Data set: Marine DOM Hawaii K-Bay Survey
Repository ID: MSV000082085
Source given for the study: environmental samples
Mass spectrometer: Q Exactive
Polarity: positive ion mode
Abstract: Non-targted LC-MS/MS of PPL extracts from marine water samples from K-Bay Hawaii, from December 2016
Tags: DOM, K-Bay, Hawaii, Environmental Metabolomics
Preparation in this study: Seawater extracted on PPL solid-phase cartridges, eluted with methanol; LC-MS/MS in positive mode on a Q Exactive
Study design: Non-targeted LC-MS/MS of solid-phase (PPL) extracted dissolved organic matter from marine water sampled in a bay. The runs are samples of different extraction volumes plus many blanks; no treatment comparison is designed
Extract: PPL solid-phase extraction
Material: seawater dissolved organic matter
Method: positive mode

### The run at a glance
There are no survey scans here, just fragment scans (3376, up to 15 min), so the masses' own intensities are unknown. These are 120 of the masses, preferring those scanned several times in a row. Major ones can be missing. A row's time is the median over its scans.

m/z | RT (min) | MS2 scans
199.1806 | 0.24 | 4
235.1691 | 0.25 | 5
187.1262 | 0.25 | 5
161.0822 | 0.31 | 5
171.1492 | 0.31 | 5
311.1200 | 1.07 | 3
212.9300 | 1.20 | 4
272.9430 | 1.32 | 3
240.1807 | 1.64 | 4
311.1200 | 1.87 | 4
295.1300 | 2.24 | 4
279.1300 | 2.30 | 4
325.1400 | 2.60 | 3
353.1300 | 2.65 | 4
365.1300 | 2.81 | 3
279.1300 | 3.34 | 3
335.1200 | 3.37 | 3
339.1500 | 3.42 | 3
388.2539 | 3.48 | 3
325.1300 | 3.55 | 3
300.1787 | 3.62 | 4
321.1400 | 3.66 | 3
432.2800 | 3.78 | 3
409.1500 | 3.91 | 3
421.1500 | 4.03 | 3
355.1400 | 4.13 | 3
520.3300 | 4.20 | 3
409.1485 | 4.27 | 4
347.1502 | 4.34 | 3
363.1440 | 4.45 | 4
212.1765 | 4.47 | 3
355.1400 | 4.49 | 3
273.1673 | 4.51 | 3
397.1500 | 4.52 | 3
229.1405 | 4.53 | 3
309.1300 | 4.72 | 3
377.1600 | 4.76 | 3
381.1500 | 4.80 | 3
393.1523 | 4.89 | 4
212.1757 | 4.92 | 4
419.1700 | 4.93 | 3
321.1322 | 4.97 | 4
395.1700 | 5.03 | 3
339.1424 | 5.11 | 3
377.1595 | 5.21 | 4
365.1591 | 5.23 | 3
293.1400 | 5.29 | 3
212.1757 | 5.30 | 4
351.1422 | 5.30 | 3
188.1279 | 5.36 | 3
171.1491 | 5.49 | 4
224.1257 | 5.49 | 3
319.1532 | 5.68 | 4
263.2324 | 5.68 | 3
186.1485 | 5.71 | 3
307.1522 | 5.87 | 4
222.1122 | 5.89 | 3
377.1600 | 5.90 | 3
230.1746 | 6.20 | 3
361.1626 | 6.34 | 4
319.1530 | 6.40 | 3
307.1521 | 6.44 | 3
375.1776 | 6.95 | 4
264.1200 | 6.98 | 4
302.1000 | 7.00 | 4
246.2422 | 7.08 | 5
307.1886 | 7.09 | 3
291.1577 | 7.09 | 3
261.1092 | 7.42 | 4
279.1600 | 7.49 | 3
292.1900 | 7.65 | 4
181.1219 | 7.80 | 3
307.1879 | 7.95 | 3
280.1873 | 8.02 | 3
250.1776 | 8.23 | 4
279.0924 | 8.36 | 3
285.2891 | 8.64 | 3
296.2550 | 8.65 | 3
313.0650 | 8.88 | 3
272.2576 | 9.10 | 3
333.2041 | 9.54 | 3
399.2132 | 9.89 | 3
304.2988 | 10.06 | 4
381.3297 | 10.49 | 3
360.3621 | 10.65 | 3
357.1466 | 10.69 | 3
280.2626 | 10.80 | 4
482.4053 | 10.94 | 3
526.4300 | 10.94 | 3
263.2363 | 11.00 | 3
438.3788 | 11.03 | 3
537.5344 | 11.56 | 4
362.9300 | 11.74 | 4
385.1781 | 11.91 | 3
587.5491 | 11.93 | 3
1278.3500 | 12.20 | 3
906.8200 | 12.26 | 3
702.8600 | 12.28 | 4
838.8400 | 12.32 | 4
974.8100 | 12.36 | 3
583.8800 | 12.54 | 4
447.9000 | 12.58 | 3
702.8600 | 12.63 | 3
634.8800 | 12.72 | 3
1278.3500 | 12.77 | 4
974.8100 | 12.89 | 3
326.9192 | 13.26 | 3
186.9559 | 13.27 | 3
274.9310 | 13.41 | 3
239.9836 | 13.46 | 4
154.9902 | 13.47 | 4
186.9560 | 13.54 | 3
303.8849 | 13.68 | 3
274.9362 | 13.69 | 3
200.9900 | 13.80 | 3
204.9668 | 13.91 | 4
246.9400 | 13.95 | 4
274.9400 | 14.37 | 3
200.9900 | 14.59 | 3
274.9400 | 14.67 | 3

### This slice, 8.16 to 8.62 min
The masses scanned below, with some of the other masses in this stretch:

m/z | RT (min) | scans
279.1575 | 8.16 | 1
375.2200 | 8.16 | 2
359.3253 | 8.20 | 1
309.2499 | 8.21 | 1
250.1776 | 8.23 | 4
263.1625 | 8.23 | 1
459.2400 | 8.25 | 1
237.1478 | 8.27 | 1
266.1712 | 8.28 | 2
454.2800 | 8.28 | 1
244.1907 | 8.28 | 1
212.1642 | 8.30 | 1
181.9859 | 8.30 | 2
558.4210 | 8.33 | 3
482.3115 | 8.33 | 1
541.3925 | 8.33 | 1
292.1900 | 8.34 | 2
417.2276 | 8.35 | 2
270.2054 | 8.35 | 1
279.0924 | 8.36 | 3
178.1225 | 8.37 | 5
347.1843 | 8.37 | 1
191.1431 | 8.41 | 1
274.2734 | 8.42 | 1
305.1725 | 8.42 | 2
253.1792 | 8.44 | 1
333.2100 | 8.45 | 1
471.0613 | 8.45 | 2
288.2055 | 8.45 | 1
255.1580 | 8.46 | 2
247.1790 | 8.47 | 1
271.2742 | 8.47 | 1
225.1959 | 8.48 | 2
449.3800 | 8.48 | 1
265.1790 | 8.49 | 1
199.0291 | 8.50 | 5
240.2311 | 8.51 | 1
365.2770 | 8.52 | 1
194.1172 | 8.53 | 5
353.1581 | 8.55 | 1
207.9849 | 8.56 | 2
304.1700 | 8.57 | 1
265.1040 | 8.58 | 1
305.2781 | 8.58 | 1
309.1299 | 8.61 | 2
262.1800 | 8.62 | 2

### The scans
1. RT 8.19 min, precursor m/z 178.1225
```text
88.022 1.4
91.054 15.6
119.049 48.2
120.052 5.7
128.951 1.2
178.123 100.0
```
Ion formula C11H16NO+; adduct and structure open. (p = 1.00).
Peak assignments:
  m/z 91.054 C7H7+ (C4H9NO lost)
  m/z 119.049 C8H7O+ (C3H9N lost)
  m/z 178.123 C11H16NO+ (precursor)

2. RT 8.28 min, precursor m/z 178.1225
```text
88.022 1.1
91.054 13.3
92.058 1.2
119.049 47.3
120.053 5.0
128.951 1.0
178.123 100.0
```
Ion formula C11H16NO+; adduct and structure open. (p = 1.00).
Peak assignments:
  m/z 91.054 C7H7+ (C4H9NO lost)
  m/z 119.049 C8H7O+ (C3H9N lost)
  m/z 178.123 C11H16NO+ (precursor)

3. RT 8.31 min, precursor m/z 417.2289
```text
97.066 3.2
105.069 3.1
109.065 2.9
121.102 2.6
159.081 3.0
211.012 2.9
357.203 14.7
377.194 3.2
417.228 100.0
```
Small ions: 121.102 C9H13+, 109.065 C7H9O+, 105.069 C8H9+. Formula: undetermined. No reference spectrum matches.

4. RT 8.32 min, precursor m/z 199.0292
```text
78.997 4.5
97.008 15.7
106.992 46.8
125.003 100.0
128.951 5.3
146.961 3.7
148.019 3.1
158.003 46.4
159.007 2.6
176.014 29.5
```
Likely inorganic or metal-containing ion. A better scan would help confirm this. (p = 0.78)

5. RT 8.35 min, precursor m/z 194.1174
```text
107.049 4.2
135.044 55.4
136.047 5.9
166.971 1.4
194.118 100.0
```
Ion formula C11H16NO2+; adduct and structure open. (p = 0.99).
Peak assignments:
  m/z 107.049 C7H7O+ (C4H9NO lost)
  m/z 135.044 C8H7O2+ (C3H9N lost)
  m/z 194.118 C11H16NO2+ (precursor)

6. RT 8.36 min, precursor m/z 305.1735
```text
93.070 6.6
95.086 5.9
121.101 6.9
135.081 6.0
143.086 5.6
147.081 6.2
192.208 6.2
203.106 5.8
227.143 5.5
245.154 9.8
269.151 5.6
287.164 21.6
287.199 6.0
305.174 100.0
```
Tentative composition C18H25O4+. (p = 0.81).
Peak assignments:
  m/z 93.070 C7H9+
  m/z 95.086 C7H11+
  m/z 121.101 C9H13+
  m/z 135.081 C9H11O+
  m/z 143.086 C11H11+
  m/z 147.081 C10H11O+
  m/z 203.106 C13H15O2+
  m/z 227.143 C16H19O+ (C2H6O3 lost)
  m/z 245.154 C16H21O2+ (C2H4O2 lost)
  m/z 287.164 C18H23O3+ (H2O lost)
  m/z 305.174 C18H25O4+ (precursor)

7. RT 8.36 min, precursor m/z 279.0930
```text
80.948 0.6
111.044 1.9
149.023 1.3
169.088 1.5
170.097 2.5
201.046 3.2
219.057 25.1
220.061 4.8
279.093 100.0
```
Tentative composition C18H16OP+.

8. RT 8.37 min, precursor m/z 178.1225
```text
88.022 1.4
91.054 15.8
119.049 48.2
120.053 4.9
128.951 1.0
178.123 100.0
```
Ion formula C11H16NO+; adduct and structure open. (p = 1.00).
Peak assignments:
  m/z 91.054 C7H7+ (C4H9NO lost)
  m/z 119.049 C8H7O+ (C3H9N lost)
  m/z 178.123 C11H16NO+ (precursor)

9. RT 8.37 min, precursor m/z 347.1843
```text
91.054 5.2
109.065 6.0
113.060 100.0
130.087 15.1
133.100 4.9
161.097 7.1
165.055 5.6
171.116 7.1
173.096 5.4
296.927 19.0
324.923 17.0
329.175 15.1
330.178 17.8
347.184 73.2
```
Ion formula C20H27O5+; adduct and structure open. (p = 0.94).
Peak assignments:
  m/z 91.054 C7H7+
  m/z 109.065 C7H9O+
  m/z 113.060 C6H9O2+
  m/z 133.100 C10H13+
  m/z 161.097 C11H13O+
  m/z 165.055 C9H9O3+
  m/z 171.116 C13H15+
  m/z 173.096 C12H13O+
  m/z 329.175 C20H25O4+ (H2O lost)
  m/z 347.184 C20H27O5+ (precursor)

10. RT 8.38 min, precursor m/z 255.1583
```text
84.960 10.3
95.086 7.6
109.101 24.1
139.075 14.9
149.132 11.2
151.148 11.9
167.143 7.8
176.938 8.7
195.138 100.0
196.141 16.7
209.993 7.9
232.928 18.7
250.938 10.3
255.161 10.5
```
Ion C14H23O4+, likely [M+H]+ of C14H22O4; structure open. (p = 0.88).
Peak assignments:
  m/z 95.086 C7H11+
  m/z 109.101 C8H13+
  m/z 139.075 C8H11O2+
  m/z 149.132 C11H17+
  m/z 151.148 C11H19+
  m/z 167.143 C11H19O+ (C3H4O3 lost)
  m/z 195.138 C12H19O2+ (C2H4O2 lost)
  m/z 255.161 C14H23O4+ (precursor)

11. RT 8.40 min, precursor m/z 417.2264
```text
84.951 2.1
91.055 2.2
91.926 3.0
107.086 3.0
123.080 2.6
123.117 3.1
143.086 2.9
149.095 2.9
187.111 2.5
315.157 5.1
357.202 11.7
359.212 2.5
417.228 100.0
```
Tentative composition C24H33O6+.

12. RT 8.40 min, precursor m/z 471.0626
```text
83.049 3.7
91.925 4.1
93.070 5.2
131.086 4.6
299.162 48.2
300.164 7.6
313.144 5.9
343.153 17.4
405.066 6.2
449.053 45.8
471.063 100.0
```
Small ions: 131.086 C10H11+, 93.070 C7H9+. Formula: undetermined. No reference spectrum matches.

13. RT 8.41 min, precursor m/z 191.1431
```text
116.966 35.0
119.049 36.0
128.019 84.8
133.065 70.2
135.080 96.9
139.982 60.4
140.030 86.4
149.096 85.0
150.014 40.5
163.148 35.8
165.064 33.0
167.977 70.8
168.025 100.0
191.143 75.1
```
Tentative composition C13H19O+. Some main peaks are unassigned, so the spectrum may be mixed.

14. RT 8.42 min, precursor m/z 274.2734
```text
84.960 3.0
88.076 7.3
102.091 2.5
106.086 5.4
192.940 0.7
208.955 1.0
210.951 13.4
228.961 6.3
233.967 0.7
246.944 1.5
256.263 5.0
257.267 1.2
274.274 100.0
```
Ion formula C16H36NO2+; adduct and structure open.

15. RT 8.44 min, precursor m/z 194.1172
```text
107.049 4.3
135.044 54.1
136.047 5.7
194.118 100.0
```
Ion formula C11H16NO2+; adduct and structure open. (p = 0.99).
Peak assignments:
  m/z 107.049 C7H7O+ (C4H9NO lost)
  m/z 135.044 C8H7O2+ (C3H9N lost)
  m/z 194.118 C11H16NO2+ (precursor)

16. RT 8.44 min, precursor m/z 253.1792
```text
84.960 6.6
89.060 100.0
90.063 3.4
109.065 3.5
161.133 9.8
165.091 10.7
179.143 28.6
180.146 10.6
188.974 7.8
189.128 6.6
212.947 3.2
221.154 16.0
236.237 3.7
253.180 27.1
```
Ion C15H25O3+, likely [M+H]+ of C15H24O3; structure open. (p = 0.88).
Peak assignments:
  m/z 161.133 C12H17+ (C3H8O3 lost)
  m/z 165.091 C10H13O2+ (C5H12O lost)
  m/z 179.143 C12H19O+ (C3H6O2 lost)
  m/z 189.128 C13H17O+
  m/z 221.154 C14H21O2+ (CH4O lost)
  m/z 253.180 C15H25O3+ (precursor)

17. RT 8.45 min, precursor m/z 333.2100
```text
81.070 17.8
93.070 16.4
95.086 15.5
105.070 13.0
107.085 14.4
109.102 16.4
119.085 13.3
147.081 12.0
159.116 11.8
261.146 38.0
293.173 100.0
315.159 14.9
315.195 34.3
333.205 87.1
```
Small ions: 159.116 C12H15+, 119.085 C9H11+, 109.102 C8H13+, 107.085 C8H11+, 105.070 C8H9+, 95.086 C7H11+, 93.070 C7H9+, 81.070 C6H9+. Formula: undetermined. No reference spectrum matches.

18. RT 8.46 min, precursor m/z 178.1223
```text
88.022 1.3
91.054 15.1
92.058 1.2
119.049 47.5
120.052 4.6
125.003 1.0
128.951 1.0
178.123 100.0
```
Ion formula C11H16NO+; adduct and structure open. (p = 1.00).
Peak assignments:
  m/z 91.054 C7H7+ (C4H9NO lost)
  m/z 119.049 C8H7O+ (C3H9N lost)
  m/z 178.123 C11H16NO+ (precursor)

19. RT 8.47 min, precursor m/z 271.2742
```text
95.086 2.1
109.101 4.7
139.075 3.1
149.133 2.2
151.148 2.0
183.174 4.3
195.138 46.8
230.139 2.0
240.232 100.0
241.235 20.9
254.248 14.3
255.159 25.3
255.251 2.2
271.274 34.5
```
Ion C16H35N2O+, likely [M+H]+ of C16H34N2O; structure open. (p = 0.99).
Peak assignments:
  m/z 109.101 C8H13+
  m/z 183.174 C12H23O+ (C4H12N2 lost)
  m/z 240.232 C15H30NO+ (CH5N lost)
  m/z 254.248 C16H32NO+ (NH3 lost)
  m/z 271.274 C16H35N2O+ (precursor)
Candidates for C16H34N2O [M+H]+, with the chance of each:
  0.16 N-[3-(methylamino)propyl]dodecanamide, CCCCCCCCCCCC(=O)NCCCNC
  0.08 N-(3-aminopropyl)-N-methyldodecanamide, CCCCCCCCCCCC(=O)N(C)CCCN
  0.76 none of these

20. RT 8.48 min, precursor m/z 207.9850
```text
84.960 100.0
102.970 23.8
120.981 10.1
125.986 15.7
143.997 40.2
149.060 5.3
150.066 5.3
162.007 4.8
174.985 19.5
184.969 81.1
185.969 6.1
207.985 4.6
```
Likely inorganic or metal-containing ion. (p = 0.80)

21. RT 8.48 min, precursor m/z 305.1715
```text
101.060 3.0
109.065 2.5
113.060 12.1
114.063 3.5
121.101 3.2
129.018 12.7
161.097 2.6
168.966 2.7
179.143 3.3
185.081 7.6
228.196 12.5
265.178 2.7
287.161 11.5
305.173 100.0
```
Tentative composition C16H26NaO4+. (p = 0.71).
Peak assignments:
  m/z 101.060 C5H9O2+
  m/z 109.065 C7H9O+
  m/z 113.060 C6H9O2+
  m/z 121.101 C9H13+
  m/z 129.018 C5H5O4+
  m/z 161.097 C11H13O+
  m/z 179.143 C12H19O+
  m/z 185.081 C9H13O4+
  m/z 287.161 C16H24NaO3+ (H2O lost)
  m/z 305.173 C16H26NaO4+ (precursor)

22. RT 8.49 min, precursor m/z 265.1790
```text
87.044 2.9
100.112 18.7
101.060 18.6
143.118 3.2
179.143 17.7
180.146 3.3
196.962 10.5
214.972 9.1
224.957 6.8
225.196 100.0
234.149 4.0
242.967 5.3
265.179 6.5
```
Small ions: 101.060 C5H9O2+, 100.112 C6H14N+. Formula: undetermined. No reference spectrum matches.

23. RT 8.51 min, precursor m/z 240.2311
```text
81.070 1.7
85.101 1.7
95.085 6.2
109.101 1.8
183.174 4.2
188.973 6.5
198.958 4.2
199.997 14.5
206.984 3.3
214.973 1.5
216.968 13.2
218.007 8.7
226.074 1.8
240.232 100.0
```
Tentative composition C15H30NO+. A better scan would help confirm this.

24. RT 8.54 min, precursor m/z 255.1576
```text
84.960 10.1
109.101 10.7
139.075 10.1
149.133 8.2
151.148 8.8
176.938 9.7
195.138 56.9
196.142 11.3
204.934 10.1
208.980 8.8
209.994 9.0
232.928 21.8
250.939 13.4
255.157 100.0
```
Neutral losses: C2H4O2 to 195.138, C6H10O4 to 109.101. Small ions: 151.148 C11H19+, 149.133 C11H17+, 109.101 C8H13+. Formula: undetermined. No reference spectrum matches.

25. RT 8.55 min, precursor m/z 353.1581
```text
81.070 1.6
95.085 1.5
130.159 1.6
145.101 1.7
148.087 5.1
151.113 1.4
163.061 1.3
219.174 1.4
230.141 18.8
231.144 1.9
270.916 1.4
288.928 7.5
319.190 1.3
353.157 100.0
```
Small ions: 148.087 C8H10N3+, 145.101 C11H13+, 130.159 C8H20N+, 95.085 C7H11+, 81.070 C6H9+. Formula: undetermined. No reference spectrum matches.

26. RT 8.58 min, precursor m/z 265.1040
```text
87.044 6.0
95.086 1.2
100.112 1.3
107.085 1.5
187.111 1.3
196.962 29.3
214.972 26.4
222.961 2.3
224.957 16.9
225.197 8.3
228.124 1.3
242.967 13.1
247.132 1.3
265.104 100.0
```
Small ions: 107.085 C8H11+, 87.044 C4H7O2+. Formula: undetermined. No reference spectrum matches.

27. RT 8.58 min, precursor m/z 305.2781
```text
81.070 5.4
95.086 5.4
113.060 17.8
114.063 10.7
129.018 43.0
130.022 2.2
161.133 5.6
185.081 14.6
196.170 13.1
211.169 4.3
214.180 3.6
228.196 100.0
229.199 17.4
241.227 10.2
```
Small ions: 95.086 C7H11+, 81.070 C6H9+. Formula: undetermined. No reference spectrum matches.

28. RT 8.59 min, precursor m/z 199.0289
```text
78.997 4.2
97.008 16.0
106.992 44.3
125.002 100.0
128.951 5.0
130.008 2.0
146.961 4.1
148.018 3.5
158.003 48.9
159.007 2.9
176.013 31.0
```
Likely inorganic or metal-containing ion. A better scan would help confirm this. (p = 0.78)

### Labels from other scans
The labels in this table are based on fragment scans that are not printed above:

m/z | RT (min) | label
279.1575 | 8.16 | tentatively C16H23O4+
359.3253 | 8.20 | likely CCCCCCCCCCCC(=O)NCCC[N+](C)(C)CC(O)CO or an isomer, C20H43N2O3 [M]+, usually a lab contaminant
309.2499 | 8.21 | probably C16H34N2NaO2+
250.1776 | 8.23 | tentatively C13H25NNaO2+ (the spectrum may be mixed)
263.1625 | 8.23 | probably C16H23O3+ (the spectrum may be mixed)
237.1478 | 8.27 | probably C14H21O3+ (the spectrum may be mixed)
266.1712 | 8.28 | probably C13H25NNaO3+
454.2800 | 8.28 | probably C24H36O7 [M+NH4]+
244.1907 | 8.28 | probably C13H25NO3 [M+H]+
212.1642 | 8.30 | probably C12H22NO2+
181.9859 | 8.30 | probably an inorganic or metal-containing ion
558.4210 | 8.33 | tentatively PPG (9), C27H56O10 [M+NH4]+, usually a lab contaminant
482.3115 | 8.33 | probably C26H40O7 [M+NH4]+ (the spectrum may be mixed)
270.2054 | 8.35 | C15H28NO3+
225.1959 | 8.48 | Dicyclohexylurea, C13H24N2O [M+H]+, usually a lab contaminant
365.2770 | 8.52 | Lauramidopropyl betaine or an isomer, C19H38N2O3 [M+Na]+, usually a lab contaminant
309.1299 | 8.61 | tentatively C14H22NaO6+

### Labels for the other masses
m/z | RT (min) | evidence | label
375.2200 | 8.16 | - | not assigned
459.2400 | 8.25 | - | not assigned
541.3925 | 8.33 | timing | probably [M+H]+ of the molecule that gives 558.4210 (tentatively PPG (9)), usually a lab contaminant
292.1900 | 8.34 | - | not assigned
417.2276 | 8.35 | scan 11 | tentatively C24H33O6+
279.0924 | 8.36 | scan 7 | tentatively C18H16OP+
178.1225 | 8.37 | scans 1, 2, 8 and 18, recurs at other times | C11H16NO+ (perhaps background, or a peak's tail)
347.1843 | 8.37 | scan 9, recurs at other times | C20H27O5+ (perhaps background, or a peak's tail)
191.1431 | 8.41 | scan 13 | tentatively C13H19O+ (the spectrum may be mixed)
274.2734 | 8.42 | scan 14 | probably C16H36NO2+
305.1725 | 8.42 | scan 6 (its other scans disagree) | tentatively C18H25O4+
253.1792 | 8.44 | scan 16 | probably C15H24O3 [M+H]+
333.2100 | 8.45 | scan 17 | not assigned
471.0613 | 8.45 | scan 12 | not assigned
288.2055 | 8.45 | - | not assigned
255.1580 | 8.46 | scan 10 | probably C14H22O4 [M+H]+
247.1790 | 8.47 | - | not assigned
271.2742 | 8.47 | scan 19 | probably C16H34N2O [M+H]+
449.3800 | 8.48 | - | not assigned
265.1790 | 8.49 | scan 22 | not assigned
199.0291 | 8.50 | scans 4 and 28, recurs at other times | probably an inorganic or metal-containing ion (perhaps background, or a peak's tail)
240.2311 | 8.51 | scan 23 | tentatively C15H30NO+
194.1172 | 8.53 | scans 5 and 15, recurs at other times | C11H16NO2+ (perhaps background, or a peak's tail)
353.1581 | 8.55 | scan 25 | not assigned
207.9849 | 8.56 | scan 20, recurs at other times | probably an inorganic or metal-containing ion (perhaps background, or a peak's tail)
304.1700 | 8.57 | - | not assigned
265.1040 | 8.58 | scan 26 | not assigned
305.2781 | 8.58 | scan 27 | not assigned
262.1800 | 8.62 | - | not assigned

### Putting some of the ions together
- At 8.33 min, 2 masses probably come from one molecule, tentatively PPG (9) (C27H56O10), usually a lab contaminant: 558.4210 [M+NH4]+ and 541.3925 [M+H]+.